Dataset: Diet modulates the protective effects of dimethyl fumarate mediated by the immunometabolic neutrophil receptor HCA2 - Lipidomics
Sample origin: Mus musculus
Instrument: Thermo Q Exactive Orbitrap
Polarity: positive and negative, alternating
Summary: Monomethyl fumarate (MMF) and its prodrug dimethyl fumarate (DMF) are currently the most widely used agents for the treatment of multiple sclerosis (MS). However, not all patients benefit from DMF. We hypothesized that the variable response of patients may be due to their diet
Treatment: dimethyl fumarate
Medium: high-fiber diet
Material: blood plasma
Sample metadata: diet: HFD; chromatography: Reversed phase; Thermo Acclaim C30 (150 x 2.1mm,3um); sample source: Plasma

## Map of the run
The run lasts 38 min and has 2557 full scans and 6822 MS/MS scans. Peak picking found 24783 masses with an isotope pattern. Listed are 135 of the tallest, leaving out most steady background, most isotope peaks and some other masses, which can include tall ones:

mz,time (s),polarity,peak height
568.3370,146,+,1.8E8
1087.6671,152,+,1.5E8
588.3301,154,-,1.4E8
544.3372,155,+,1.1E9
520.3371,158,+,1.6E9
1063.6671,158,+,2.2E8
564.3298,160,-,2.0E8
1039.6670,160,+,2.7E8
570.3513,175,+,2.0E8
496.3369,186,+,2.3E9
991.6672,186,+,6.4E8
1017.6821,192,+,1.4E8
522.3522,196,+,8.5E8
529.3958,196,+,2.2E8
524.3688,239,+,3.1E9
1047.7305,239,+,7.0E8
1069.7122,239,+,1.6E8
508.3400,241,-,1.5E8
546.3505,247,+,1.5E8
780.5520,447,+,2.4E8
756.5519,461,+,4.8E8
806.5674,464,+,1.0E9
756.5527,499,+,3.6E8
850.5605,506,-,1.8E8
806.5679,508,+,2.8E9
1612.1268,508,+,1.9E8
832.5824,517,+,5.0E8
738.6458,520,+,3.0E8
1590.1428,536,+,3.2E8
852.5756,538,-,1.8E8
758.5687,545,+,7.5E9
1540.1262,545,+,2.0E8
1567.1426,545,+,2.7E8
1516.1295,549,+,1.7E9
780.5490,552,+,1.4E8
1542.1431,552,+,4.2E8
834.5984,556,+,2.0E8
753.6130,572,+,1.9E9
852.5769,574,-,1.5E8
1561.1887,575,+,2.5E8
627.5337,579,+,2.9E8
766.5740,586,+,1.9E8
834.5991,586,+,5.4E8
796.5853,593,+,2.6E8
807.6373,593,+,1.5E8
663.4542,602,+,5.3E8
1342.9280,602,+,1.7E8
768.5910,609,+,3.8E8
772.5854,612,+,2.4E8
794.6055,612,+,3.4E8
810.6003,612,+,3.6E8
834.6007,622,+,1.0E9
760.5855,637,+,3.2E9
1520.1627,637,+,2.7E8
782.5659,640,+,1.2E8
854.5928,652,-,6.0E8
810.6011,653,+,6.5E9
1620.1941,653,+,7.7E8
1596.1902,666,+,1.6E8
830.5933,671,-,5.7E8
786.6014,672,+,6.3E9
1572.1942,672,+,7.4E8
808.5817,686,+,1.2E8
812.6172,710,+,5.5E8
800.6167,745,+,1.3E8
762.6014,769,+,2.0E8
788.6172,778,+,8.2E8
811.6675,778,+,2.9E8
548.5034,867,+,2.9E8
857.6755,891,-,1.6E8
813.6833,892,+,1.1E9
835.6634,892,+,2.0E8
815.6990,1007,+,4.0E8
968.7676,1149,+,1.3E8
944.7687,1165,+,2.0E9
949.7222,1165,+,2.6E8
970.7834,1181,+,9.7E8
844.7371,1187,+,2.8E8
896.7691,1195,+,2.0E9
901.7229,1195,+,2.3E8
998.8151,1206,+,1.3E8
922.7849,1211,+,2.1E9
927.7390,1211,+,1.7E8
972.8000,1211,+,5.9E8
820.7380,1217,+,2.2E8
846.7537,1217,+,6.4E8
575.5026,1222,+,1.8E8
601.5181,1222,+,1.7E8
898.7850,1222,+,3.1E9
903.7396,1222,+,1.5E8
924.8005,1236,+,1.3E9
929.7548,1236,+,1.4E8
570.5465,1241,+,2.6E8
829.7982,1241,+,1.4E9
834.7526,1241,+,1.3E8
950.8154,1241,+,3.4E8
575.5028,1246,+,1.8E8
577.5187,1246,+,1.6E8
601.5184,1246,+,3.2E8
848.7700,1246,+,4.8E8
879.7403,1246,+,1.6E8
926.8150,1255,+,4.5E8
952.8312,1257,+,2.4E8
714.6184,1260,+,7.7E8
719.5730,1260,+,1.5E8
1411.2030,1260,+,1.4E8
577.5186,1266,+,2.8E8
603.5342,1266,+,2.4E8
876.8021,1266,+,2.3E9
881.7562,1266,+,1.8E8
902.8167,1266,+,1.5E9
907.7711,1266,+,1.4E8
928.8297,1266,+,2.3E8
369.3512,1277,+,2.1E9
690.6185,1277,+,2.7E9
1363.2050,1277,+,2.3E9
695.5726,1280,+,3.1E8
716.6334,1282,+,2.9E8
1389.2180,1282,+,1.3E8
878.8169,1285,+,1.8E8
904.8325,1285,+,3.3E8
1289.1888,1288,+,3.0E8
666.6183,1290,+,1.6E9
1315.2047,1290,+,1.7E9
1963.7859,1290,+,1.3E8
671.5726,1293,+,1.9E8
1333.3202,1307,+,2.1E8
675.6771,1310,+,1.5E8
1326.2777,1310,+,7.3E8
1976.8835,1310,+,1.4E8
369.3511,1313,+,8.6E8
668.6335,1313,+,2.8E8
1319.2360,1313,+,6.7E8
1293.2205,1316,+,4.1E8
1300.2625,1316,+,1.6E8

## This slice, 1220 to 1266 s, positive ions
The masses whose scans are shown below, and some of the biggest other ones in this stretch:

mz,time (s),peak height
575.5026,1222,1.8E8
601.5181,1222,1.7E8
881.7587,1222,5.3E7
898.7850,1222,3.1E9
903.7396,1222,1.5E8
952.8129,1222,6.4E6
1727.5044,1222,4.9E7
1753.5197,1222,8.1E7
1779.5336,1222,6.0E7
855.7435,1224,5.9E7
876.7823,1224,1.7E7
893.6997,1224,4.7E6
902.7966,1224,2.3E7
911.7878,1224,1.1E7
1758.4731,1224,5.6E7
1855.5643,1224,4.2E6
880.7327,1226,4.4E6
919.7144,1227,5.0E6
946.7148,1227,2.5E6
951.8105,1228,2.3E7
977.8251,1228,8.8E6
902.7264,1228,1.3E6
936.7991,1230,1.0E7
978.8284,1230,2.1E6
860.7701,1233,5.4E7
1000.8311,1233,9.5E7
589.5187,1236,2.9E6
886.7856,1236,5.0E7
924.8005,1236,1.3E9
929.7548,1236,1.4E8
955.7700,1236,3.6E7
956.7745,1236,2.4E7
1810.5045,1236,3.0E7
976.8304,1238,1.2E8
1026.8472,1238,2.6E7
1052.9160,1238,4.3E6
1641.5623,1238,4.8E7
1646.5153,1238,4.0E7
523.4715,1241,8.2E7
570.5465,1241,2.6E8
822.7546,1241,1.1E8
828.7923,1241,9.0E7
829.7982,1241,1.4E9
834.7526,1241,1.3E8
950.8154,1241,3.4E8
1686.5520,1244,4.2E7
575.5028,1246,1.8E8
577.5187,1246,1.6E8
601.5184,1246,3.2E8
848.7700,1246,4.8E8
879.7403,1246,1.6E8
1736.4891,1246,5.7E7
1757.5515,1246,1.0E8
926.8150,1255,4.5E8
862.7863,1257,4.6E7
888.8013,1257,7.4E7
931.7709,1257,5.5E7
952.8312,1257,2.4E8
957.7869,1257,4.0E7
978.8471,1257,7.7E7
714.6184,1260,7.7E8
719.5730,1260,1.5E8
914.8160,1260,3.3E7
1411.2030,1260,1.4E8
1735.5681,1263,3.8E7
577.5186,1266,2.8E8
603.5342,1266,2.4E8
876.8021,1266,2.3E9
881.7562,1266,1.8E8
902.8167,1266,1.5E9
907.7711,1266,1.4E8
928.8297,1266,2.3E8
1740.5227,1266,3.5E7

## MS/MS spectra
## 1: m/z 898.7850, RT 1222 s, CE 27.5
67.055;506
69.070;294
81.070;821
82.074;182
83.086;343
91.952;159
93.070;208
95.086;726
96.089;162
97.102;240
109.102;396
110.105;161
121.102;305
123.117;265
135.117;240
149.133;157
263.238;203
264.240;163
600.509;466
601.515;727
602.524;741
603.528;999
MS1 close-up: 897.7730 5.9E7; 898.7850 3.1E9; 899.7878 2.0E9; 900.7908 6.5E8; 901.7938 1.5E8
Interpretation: Ion formula C57H104NO6+; adduct and structure open.
Annotated peaks: 67.055: C5H7+ | 69.070: C5H9+ | 81.070: C6H9+ | 83.086: C6H11+ | 93.070: C7H9+ | 95.086: C7H11+ | 97.102: C7H13+ | 109.102: C8H13+ | 121.102: C9H13+ | 123.117: C9H15+ | 135.117: C10H15+ | 149.133: C11H17+ | 263.238: C18H31O+ | 600.509: C39H68O4+• | 603.528: C38H69NO4+•

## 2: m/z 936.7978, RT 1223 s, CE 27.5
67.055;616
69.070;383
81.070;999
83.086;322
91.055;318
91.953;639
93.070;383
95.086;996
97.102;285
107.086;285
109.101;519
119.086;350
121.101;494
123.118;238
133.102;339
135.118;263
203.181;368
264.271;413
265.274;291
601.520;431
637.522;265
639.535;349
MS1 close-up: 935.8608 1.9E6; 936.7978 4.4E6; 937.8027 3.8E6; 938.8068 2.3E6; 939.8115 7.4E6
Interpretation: Ion formula C60H106NO6+; adduct and structure open.
Annotated peaks: 67.055: C5H7+ | 69.070: C5H9+ | 81.070: C6H9+ | 83.086: C6H11+ | 91.055: C7H7+ | 93.070: C7H9+ | 95.086: C7H11+ | 97.102: C7H13+ | 107.086: C8H11+ | 109.101: C8H13+ | 119.086: C9H11+ | 121.101: C9H13+ | 123.118: C9H15+ | 133.102: C10H13+ | 135.118: C10H15+ | 203.181: C15H23+ | 264.271: C18H34N+ | 601.520: C39H69O4+ | 637.522: C42H69O4+ | 639.535: C42H71O4+

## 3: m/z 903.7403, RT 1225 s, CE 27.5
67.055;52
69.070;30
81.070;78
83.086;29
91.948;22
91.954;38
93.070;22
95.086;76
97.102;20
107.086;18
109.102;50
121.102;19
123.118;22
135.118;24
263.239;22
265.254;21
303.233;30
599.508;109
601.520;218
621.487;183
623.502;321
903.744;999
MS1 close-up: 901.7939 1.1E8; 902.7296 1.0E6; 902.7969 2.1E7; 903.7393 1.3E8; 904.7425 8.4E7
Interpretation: Comes out with scan 1, and together they fit one molecule, C57H100O6, as [M+NH4]+ there and [M+Na]+ here. So this ion is probably C57H100NaO6+.
Annotated peaks: 67.055: C5H7+ | 69.070: C5H9+ | 81.070: C6H9+ | 83.086: C6H11+ | 93.070: C7H9+ | 95.086: C7H11+ | 97.102: C7H13+ | 107.086: C8H11+ | 109.102: C8H13+ | 121.102: C9H13+ | 123.118: C9H15+ | 135.118: C10H15+ | 263.239: C18H31O+ | 265.254: C18H33O+ | 303.233: C20H31O2+ | 599.508: C39H67O4+ | 903.744: precursor

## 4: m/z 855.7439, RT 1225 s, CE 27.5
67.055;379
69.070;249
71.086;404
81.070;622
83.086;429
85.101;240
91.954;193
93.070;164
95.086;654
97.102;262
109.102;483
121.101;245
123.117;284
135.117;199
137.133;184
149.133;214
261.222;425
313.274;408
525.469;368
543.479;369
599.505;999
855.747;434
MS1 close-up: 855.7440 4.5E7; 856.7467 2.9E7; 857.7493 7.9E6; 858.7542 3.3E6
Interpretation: C55H99O6+; most likely C55H98O6 as [M+H]+. No structure assigned. Likely class: Glycerolipids.
Annotated peaks: 67.055: C5H7+ | 69.070: C5H9+ | 71.086: C5H11+ | 81.070: C6H9+ | 83.086: C6H11+ | 85.101: C6H13+ | 93.070: C7H9+ | 95.086: C7H11+ | 97.102: C7H13+ | 109.102: C8H13+ | 121.101: C9H13+ | 123.117: C9H15+ | 135.117: C10H15+ | 137.133: C10H17+ | 149.133: C11H17+ | 261.222: C18H29O+ | 313.274: C19H37O3+ | 525.469: C36H61O2+ | 543.479: C36H63O3+ | 599.505: C39H67O4+ | 855.747: precursor

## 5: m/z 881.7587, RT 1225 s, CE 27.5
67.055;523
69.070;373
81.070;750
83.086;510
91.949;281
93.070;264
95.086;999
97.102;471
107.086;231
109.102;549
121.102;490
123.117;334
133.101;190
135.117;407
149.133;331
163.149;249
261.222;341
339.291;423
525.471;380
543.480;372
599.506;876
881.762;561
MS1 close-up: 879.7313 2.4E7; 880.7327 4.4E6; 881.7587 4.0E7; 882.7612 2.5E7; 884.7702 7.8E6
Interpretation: Elutes with scan 3, and the two masses fit one molecule, C57H100O6, as [M+Na]+ there and [M+H]+ here. The ion is then C57H101O6+.
Annotated peaks: 67.055: C5H7+ | 69.070: C5H9+ | 81.070: C6H9+ | 83.086: C6H11+ | 93.070: C7H9+ | 95.086: C7H11+ | 97.102: C7H13+ | 107.086: C8H11+ | 109.102: C8H13+ | 121.102: C9H13+ | 123.117: C9H15+ | 133.101: C10H13+ | 135.117: C10H15+ | 149.133: C11H17+ | 163.149: C12H19+ | 261.222: C18H29O+ | 339.291: C21H39O3+ | 525.471: C36H61O2+ | 543.480: C36H63O3+ | 599.506: C39H67O4+ | 881.762: precursor

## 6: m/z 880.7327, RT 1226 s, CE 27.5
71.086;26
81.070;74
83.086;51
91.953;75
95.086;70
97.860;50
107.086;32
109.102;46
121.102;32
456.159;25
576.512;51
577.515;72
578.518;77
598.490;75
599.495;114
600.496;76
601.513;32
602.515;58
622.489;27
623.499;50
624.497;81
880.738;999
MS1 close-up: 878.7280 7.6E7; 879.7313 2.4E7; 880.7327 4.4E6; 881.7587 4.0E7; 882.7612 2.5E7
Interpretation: Ion formula probably C54H99NNaO6+. This ion alone may not settle the call.
Annotated peaks: 71.086: C5H11+ | 81.070: C6H9+ | 83.086: C6H11+ | 95.086: C7H11+ | 107.086: C8H11+ | 109.102: C8H13+ | 121.102: C9H13+ | 576.512: C38H67NNaO+ | 577.515: C35H70NaO4+ | 599.495: C38H65NO4+• | 601.513: C38H67NO4+• | 623.499: C39H68NaO4+ | 624.497: C38H67NNaO4+ | 880.738: precursor

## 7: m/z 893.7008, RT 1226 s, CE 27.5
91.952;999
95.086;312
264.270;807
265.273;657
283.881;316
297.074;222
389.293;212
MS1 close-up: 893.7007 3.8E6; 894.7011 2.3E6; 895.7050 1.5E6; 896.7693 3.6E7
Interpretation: Elutes with scan 4, and the two masses fit one molecule, C55H98O6, as [M+H]+ there and [M+K]+ here. That would make the ion C55H98KO6+.

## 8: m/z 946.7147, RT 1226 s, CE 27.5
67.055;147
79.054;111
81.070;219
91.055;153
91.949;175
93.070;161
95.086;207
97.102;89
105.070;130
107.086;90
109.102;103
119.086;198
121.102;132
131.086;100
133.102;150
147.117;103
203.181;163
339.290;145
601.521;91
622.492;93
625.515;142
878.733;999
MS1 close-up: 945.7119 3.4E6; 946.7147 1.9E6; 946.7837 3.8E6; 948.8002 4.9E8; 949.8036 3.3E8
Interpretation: C52H100NO13+; most likely C52H99NO13 as [M+H]+. No structure assigned. A better scan would help confirm this. The spectrum may be mixed.
Annotated peaks: 67.055: C5H7+ | 79.054: C6H7+ | 81.070: C6H9+ | 91.055: C7H7+ | 93.070: C7H9+ | 95.086: C7H11+ | 97.102: C7H13+ | 105.070: C8H9+ | 107.086: C8H11+ | 109.102: C8H13+ | 119.086: C9H11+ | 121.102: C9H13+ | 131.086: C10H11+ | 133.102: C10H13+ | 147.117: C11H15+ | 203.181: C15H23+ | 339.290: C21H39O3+ | 622.492: C33H68NO9+

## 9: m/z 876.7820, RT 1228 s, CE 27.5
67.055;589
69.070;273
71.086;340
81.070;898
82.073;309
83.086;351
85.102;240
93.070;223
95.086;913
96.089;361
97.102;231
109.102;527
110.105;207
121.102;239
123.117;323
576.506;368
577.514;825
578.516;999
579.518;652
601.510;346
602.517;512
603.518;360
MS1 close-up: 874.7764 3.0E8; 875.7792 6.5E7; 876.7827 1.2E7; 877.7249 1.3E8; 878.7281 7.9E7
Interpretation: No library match. No formula scored well. Low-mass fragments fit 123.117 C9H15+, 121.102 C9H13+, 109.102 C8H13+, 97.102 C7H13+, 95.086 C7H11+, 93.070 C7H9+, 85.102 C6H13+, 83.086 C6H11+, 81.070 C6H9+, 71.086 C5H11+, 69.070 C5H9+, 67.055 C5H7+.

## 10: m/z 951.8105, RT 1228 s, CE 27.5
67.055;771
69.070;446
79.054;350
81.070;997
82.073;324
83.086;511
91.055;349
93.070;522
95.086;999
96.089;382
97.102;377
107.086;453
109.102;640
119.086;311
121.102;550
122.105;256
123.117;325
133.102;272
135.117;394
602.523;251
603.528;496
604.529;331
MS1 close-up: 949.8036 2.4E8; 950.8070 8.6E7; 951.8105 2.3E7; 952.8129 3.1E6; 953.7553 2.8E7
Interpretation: Ion formula probably C60H107N2O6+. This ion alone may not settle the call.
Annotated peaks: 67.055: C5H7+ | 69.070: C5H9+ | 79.054: C6H7+ | 81.070: C6H9+ | 83.086: C6H11+ | 91.055: C7H7+ | 93.070: C7H9+ | 95.086: C7H11+ | 97.102: C7H13+ | 107.086: C8H11+ | 109.102: C8H13+ | 119.086: C9H11+ | 121.102: C9H13+ | 123.117: C9H15+ | 133.102: C10H13+ | 135.117: C10H15+ | 603.528: C41H67N2O+ | 604.529: C38H70NO4+

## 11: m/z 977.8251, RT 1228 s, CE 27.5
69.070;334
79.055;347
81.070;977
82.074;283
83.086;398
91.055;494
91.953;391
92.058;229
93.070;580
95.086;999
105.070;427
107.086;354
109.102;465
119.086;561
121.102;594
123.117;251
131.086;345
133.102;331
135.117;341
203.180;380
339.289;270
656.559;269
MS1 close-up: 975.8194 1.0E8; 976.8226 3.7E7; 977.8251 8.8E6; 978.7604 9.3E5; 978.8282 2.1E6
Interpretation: Ion formula probably C62H109N2O6+. This ion alone may not settle the call.
Annotated peaks: 69.070: C5H9+ | 79.055: C6H7+ | 81.070: C6H9+ | 83.086: C6H11+ | 91.055: C7H7+ | 93.070: C7H9+ | 95.086: C7H11+ | 105.070: C8H9+ | 107.086: C8H11+ | 109.102: C8H13+ | 119.086: C9H11+ | 121.102: C9H13+ | 123.117: C9H15+ | 131.086: C10H11+ | 133.102: C10H13+ | 135.117: C10H15+ | 203.180: C15H23+ | 339.289: C21H39O3+ | 656.559: C42H74NO4+

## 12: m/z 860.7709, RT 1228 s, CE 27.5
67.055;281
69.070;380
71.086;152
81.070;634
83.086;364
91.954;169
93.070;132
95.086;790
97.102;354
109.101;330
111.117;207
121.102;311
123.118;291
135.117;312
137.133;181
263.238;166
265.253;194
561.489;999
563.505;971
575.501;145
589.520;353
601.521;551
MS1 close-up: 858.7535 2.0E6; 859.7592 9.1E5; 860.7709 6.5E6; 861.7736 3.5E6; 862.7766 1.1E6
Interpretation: Lipid: TG 51:3 (C54H98O6, [M+NH4]+).
Annotated peaks: 67.055: C5H7+ | 69.070: C5H9+ | 71.086: C5H11+ | 81.070: C6H9+ | 83.086: C6H11+ | 93.070: C7H9+ | 95.086: C7H11+ | 97.102: C7H13+ | 109.101: C8H13+ | 111.117: C8H15+ | 121.102: C9H13+ | 123.118: C9H15+ | 135.117: C10H15+ | 137.133: C10H17+ | 263.238: C18H31O+ | 265.253: C18H33O+ | 561.489: C36H65O4+ | 563.505: C36H67O4+ | 575.501: C37H67O4+ | 589.520: C38H69O4+ | 601.521: C39H69O4+

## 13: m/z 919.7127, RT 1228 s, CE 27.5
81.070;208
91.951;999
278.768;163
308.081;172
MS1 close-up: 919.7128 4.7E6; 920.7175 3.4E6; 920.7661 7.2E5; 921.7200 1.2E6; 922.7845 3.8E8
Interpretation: Comes out with scan 3, and together they fit one molecule, C57H100O6, as [M+Na]+ there and [M+K]+ here. That would make the ion C57H100KO6+.

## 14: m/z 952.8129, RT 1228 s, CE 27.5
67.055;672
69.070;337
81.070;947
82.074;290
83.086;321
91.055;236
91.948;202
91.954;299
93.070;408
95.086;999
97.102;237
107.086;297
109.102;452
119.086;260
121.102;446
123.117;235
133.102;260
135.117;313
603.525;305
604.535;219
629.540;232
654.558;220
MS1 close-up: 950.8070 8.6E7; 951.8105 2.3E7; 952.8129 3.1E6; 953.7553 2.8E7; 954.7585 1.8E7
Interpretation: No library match. No formula scored well. Low-mass fragments fit 135.117 C10H15+, 133.102 C10H13+, 123.117 C9H15+, 121.102 C9H13+, 119.086 C9H11+, 109.102 C8H13+, 107.086 C8H11+, 97.102 C7H13+, 95.086 C7H11+, 93.070 C7H9+, 91.055 C7H7+, 83.086 C6H11+, 81.070 C6H9+, 69.070 C5H9+, 67.055 C5H7+. Commonly read as 91.055 (benzyl or tropylium), though other structures fit.

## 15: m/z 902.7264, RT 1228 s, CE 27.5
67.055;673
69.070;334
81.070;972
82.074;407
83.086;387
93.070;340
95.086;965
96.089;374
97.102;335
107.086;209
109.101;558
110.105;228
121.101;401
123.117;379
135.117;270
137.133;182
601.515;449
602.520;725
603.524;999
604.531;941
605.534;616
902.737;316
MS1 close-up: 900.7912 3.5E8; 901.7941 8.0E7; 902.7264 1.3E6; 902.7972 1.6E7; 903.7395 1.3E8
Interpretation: Ion formula probably C57H98NaO6+. What was isolated is the M+1 isotope of that ion. The spectrum may be mixed.

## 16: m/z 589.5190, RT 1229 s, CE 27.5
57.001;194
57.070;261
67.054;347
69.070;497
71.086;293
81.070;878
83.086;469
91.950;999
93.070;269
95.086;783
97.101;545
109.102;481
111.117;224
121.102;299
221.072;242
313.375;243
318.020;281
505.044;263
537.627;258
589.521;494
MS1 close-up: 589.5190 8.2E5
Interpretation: Elutes with scan 12, whose fragments include this mass, so it may be a piece formed before the scan. Going by this scan only: Ion formula C38H69O4+; adduct and structure open.
Annotated peaks: 57.070: C4H9+ | 67.054: C5H7+ | 69.070: C5H9+ | 71.086: C5H11+ | 81.070: C6H9+ | 83.086: C6H11+ | 93.070: C7H9+ | 95.086: C7H11+ | 97.101: C7H13+ | 109.102: C8H13+ | 111.117: C8H15+ | 121.102: C9H13+ | 589.521: precursor

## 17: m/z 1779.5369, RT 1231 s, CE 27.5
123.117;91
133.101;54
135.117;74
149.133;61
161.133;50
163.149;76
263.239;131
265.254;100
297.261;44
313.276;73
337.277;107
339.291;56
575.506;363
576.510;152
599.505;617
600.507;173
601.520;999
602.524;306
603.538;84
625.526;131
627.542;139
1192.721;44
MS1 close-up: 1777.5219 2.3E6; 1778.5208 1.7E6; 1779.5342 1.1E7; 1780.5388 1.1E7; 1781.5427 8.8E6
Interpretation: Ion formula C114H204NO12+; adduct and structure open. This ion alone may not settle the call. Some main peaks are unassigned, so the spectrum may be mixed.

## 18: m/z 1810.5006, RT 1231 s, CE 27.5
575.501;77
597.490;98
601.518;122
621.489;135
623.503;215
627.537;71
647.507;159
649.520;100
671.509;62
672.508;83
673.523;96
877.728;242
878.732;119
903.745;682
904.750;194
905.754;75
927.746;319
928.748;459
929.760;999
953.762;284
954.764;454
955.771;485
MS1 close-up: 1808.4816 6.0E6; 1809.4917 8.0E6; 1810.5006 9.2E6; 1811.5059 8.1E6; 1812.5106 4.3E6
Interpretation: Ion formula probably C118H201O12+. This ion alone may not settle the call. Some main peaks are unassigned, so the spectrum may be mixed.

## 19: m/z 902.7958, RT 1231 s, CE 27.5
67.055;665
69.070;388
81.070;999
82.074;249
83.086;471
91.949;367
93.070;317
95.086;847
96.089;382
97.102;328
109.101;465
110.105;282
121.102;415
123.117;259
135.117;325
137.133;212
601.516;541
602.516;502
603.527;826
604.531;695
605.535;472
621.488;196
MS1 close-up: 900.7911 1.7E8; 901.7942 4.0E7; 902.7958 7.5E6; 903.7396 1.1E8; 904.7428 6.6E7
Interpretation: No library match. No formula scored well. Low-mass fragments fit 137.133 C10H17+, 135.117 C10H15+, 123.117 C9H15+, 121.102 C9H13+, 109.101 C8H13+, 97.102 C7H13+, 95.086 C7H11+, 93.070 C7H9+, 83.086 C6H11+, 81.070 C6H9+, 69.070 C5H9+, 67.055 C5H7+.

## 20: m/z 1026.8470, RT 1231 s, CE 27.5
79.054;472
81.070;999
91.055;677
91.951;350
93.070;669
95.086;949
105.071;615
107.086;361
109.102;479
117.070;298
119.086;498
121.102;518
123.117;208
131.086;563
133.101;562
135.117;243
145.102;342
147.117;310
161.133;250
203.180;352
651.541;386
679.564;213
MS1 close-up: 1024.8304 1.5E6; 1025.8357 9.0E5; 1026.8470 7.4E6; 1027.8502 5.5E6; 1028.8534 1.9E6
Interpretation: Ion formula probably C67H112NO6+.
Annotated peaks: 79.054: C6H7+ | 81.070: C6H9+ | 91.055: C7H7+ | 93.070: C7H9+ | 95.086: C7H11+ | 105.071: C8H9+ | 107.086: C8H11+ | 109.102: C8H13+ | 117.070: C9H9+ | 119.086: C9H11+ | 121.102: C9H13+ | 123.117: C9H15+ | 131.086: C10H11+ | 133.101: C10H13+ | 135.117: C10H15+ | 145.102: C11H13+ | 147.117: C11H15+ | 161.133: C12H17+ | 203.180: C15H23+ | 679.564: C45H75O4+

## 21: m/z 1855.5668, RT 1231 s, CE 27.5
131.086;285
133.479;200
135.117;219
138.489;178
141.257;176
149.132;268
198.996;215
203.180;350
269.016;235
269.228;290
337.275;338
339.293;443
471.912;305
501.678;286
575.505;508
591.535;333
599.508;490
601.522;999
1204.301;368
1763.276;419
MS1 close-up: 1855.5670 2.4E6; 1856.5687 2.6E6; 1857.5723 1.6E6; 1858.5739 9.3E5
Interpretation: Ion formula probably C120H208NO12+. This ion alone may not settle the call. Some main peaks are unassigned, so the spectrum may be mixed.

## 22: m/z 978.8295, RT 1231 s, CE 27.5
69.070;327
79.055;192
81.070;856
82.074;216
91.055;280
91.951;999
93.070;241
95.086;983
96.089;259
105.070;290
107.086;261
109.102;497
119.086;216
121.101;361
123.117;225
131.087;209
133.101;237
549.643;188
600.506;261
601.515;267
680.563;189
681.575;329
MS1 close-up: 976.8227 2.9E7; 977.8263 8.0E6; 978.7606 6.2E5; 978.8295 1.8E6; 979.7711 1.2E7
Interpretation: Ion formula probably C63H110NO6+. What was isolated is the M+2 isotope of that ion.

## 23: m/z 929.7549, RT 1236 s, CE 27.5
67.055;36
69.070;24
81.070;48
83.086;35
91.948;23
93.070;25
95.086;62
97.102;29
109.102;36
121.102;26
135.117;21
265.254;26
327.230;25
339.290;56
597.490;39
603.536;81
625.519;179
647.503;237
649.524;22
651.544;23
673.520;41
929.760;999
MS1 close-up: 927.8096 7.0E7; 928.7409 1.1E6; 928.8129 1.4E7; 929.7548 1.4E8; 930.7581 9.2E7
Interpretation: C59H102NaO6+; most likely C59H102O6 as [M+Na]+. No structure assigned.
Annotated peaks: 67.055: C5H7+ | 69.070: C5H9+ | 81.070: C6H9+ | 83.086: C6H11+ | 93.070: C7H9+ | 95.086: C7H11+ | 97.102: C7H13+ | 109.102: C8H13+ | 121.102: C9H13+ | 135.117: C10H15+ | 265.254: C18H33O+ | 327.230: C20H32NaO2+ | 649.524: C43H69O4+ | 673.520: C43H70NaO4+ | 929.760: precursor

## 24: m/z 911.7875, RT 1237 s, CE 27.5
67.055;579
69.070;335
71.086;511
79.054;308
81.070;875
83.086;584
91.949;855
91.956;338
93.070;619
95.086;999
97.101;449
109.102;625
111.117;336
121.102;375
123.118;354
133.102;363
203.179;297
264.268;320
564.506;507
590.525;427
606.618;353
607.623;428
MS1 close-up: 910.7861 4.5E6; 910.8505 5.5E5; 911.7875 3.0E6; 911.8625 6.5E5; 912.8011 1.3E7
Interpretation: Ion formula C58H104NO6+; adduct and structure open. Likely class: Glycerolipids. What was isolated is the M+1 isotope of that ion.

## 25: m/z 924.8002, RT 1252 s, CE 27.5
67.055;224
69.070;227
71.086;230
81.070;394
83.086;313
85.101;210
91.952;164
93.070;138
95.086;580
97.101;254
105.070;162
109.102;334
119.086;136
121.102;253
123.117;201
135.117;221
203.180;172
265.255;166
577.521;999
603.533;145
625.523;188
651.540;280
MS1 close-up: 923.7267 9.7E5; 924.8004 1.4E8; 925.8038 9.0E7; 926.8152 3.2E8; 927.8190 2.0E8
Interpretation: This mass peaks at the same time as that of scan 23, and together they fit one molecule, C59H102O6, as [M+Na]+ there and [M+NH4]+ here. Level 3: TG 56:6 | C59H102O6 | [M+NH4]+.
Annotated peaks: 67.055: C5H7+ | 69.070: C5H9+ | 71.086: C5H11+ | 81.070: C6H9+ | 83.086: C6H11+ | 85.101: C6H13+ | 93.070: C7H9+ | 95.086: C7H11+ | 97.101: C7H13+ | 105.070: C8H9+ | 109.102: C8H13+ | 119.086: C9H11+ | 121.102: C9H13+ | 123.117: C9H15+ | 135.117: C10H15+ | 203.180: C15H23+ | 265.255: C18H33O+ | 577.521: C37H69O4+ | 603.533: C39H71O4+ | 625.523: C41H69O4+ | 651.540: C43H71O4+

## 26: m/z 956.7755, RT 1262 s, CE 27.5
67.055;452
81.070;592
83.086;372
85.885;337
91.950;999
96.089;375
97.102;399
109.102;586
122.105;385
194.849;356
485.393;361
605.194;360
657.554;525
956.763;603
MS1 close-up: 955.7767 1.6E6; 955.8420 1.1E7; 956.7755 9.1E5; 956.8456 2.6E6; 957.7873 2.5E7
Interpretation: Ion formula C61H104NaO6+; adduct and structure open. What was isolated is the M+1 isotope of that ion. The spectrum may be mixed.

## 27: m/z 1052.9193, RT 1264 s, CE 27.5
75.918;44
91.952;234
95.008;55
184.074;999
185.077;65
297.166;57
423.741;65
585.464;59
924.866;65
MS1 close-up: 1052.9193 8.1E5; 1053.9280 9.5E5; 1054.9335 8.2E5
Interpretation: Ion formula probably C63H124N2O7P+.

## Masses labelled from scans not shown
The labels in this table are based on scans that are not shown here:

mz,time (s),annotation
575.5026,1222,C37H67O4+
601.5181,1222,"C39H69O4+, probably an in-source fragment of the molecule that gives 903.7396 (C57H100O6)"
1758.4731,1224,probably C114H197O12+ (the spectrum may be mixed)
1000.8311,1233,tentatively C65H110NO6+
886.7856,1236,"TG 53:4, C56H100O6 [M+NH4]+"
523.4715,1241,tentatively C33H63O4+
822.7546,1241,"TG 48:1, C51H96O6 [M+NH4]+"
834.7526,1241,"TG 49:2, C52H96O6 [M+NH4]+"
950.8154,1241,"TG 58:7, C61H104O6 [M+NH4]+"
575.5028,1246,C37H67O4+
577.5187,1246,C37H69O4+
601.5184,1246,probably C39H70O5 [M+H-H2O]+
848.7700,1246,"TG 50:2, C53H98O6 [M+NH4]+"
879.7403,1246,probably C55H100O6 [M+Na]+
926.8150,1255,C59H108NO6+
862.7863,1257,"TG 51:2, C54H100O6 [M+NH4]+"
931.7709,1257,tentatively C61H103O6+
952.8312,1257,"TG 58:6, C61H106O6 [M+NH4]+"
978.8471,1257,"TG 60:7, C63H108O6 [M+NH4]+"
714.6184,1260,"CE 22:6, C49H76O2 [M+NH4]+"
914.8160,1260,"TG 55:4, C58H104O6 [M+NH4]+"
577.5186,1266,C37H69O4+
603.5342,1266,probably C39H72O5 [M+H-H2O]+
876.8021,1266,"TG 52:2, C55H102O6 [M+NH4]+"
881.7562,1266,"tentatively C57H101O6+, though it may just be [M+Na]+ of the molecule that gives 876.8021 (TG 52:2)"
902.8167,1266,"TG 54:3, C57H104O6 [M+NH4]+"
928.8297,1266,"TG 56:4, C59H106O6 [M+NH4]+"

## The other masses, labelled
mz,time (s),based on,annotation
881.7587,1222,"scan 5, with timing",probably [M+H]+ of the molecule that gives 903.7396 (C57H100O6)
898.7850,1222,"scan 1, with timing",probably [M+NH4]+ of the molecule that gives 903.7396 (C57H100O6)
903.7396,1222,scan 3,probably C57H100O6 [M+Na]+
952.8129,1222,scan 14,unassigned
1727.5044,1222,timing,probably [2M+NH4]+ of the molecule that gives 855.7435 (C55H98O6)
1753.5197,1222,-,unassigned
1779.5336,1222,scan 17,probably C114H204NO12+ (the spectrum may be mixed)
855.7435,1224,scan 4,probably C55H98O6 [M+H]+
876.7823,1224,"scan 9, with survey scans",probably an isotope peak of 872.7703
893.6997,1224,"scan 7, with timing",probably [M+K]+ of the molecule that gives 855.7435 (C55H98O6)
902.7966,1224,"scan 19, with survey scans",probably an isotope peak of 898.7850
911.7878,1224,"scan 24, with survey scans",probably an isotope peak of 910.7841
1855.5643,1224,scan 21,tentatively C120H208NO12+ (the spectrum may be mixed)
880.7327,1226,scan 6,tentatively C54H99NNaO6+
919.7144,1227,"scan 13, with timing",probably [M+K]+ of the molecule that gives 903.7396 (C57H100O6)
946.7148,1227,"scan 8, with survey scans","probably an isotope peak of 945.7139, and not the ion that its scan alone suggests"
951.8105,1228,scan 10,tentatively C60H107N2O6+
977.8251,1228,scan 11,tentatively C62H109N2O6+
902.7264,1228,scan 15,perhaps an isotope peak of C57H98NaO6+
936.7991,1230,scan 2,C60H106NO6+
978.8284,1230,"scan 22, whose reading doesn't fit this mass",unassigned
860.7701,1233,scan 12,"TG 51:3, C54H98O6 [M+NH4]+"
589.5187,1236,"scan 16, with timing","C38H69O4+, probably an in-source fragment of the molecule that gives 860.7701 (TG 51:3)"
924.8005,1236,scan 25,"TG 56:6, C59H102O6 [M+NH4]+"
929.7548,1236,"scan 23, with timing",probably [M+Na]+ of the molecule that gives 924.8005 (TG 56:6)
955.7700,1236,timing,probably [M+Na]+ of the molecule that gives 950.8154 (TG 58:7)
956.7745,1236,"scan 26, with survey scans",probably an isotope peak of 955.7700
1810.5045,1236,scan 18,tentatively C118H201O12+ (the spectrum may be mixed)
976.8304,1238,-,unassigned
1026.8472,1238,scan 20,tentatively C67H112NO6+
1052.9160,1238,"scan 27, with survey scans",probably an isotope peak of 1051.9127
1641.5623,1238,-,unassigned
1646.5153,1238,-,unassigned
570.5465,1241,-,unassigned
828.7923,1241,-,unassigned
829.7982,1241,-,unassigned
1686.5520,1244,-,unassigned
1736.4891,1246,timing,probably [2M+Na]+ of the molecule that gives 879.7403 (C55H100O6)
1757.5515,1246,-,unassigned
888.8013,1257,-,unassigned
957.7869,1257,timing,probably [M+Na]+ of the molecule that gives 952.8312 (TG 58:6)
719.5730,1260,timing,probably [M+Na]+ of the molecule that gives 714.6184 (CE 22:6)
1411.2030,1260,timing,probably [2M+NH4]+ of the molecule that gives 714.6184 (CE 22:6)
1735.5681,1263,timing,probably [2M+NH4]+ of the molecule that gives 876.8021 (TG 52:2)
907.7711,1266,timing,probably [M+Na]+ of the molecule that gives 902.8167 (TG 54:3)
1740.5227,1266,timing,probably [2M+Na]+ of the molecule that gives 876.8021 (TG 52:2)

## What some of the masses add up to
- At 1222 s, 5 masses probably come from one molecule, C57H100O6: 903.7396 [M+Na]+, 881.7587 [M+H]+, 898.7850 [M+NH4]+, 919.7144 [M+K]+ and 601.5181 fragment.
- At 1224 s, 3 masses probably come from one molecule, C55H98O6: 855.7435 [M+H]+, 893.6997 [M+K]+ and 1727.5044 [2M+NH4]+.
- At 1233 s, 2 masses probably come from one molecule, TG 51:3 (C54H98O6): 860.7701 [M+NH4]+ and 589.5187 fragment.
- At 1236 s, 2 masses probably come from one molecule, TG 56:6 (C59H102O6): 924.8005 [M+NH4]+ and 929.7548 [M+Na]+.
- At 1241 s, 2 masses probably come from one molecule, TG 58:7 (C61H104O6): 950.8154 [M+NH4]+ and 955.7700 [M+Na]+.
- At 1246 s, 2 masses probably come from one molecule, C55H100O6: 879.7403 [M+Na]+ and 1736.4891 [2M+Na]+.
- At 1257 s, 2 masses probably come from one molecule, TG 58:6 (C61H106O6): 952.8312 [M+NH4]+ and 957.7869 [M+Na]+.
- At 1260 s, 3 masses probably come from one molecule, CE 22:6 (C49H76O2): 714.6184 [M+NH4]+, 719.5730 [M+Na]+ and 1411.2030 [2M+NH4]+.
- At 1266 s, 3 masses probably come from one molecule, TG 52:2 (C55H102O6): 876.8021 [M+NH4]+, 1740.5227 [2M+Na]+ and 1735.5681 [2M+NH4]+.
- At 1266 s, 2 masses probably come from one molecule, TG 54:3 (C57H104O6): 902.8167 [M+NH4]+ and 907.7711 [M+Na]+.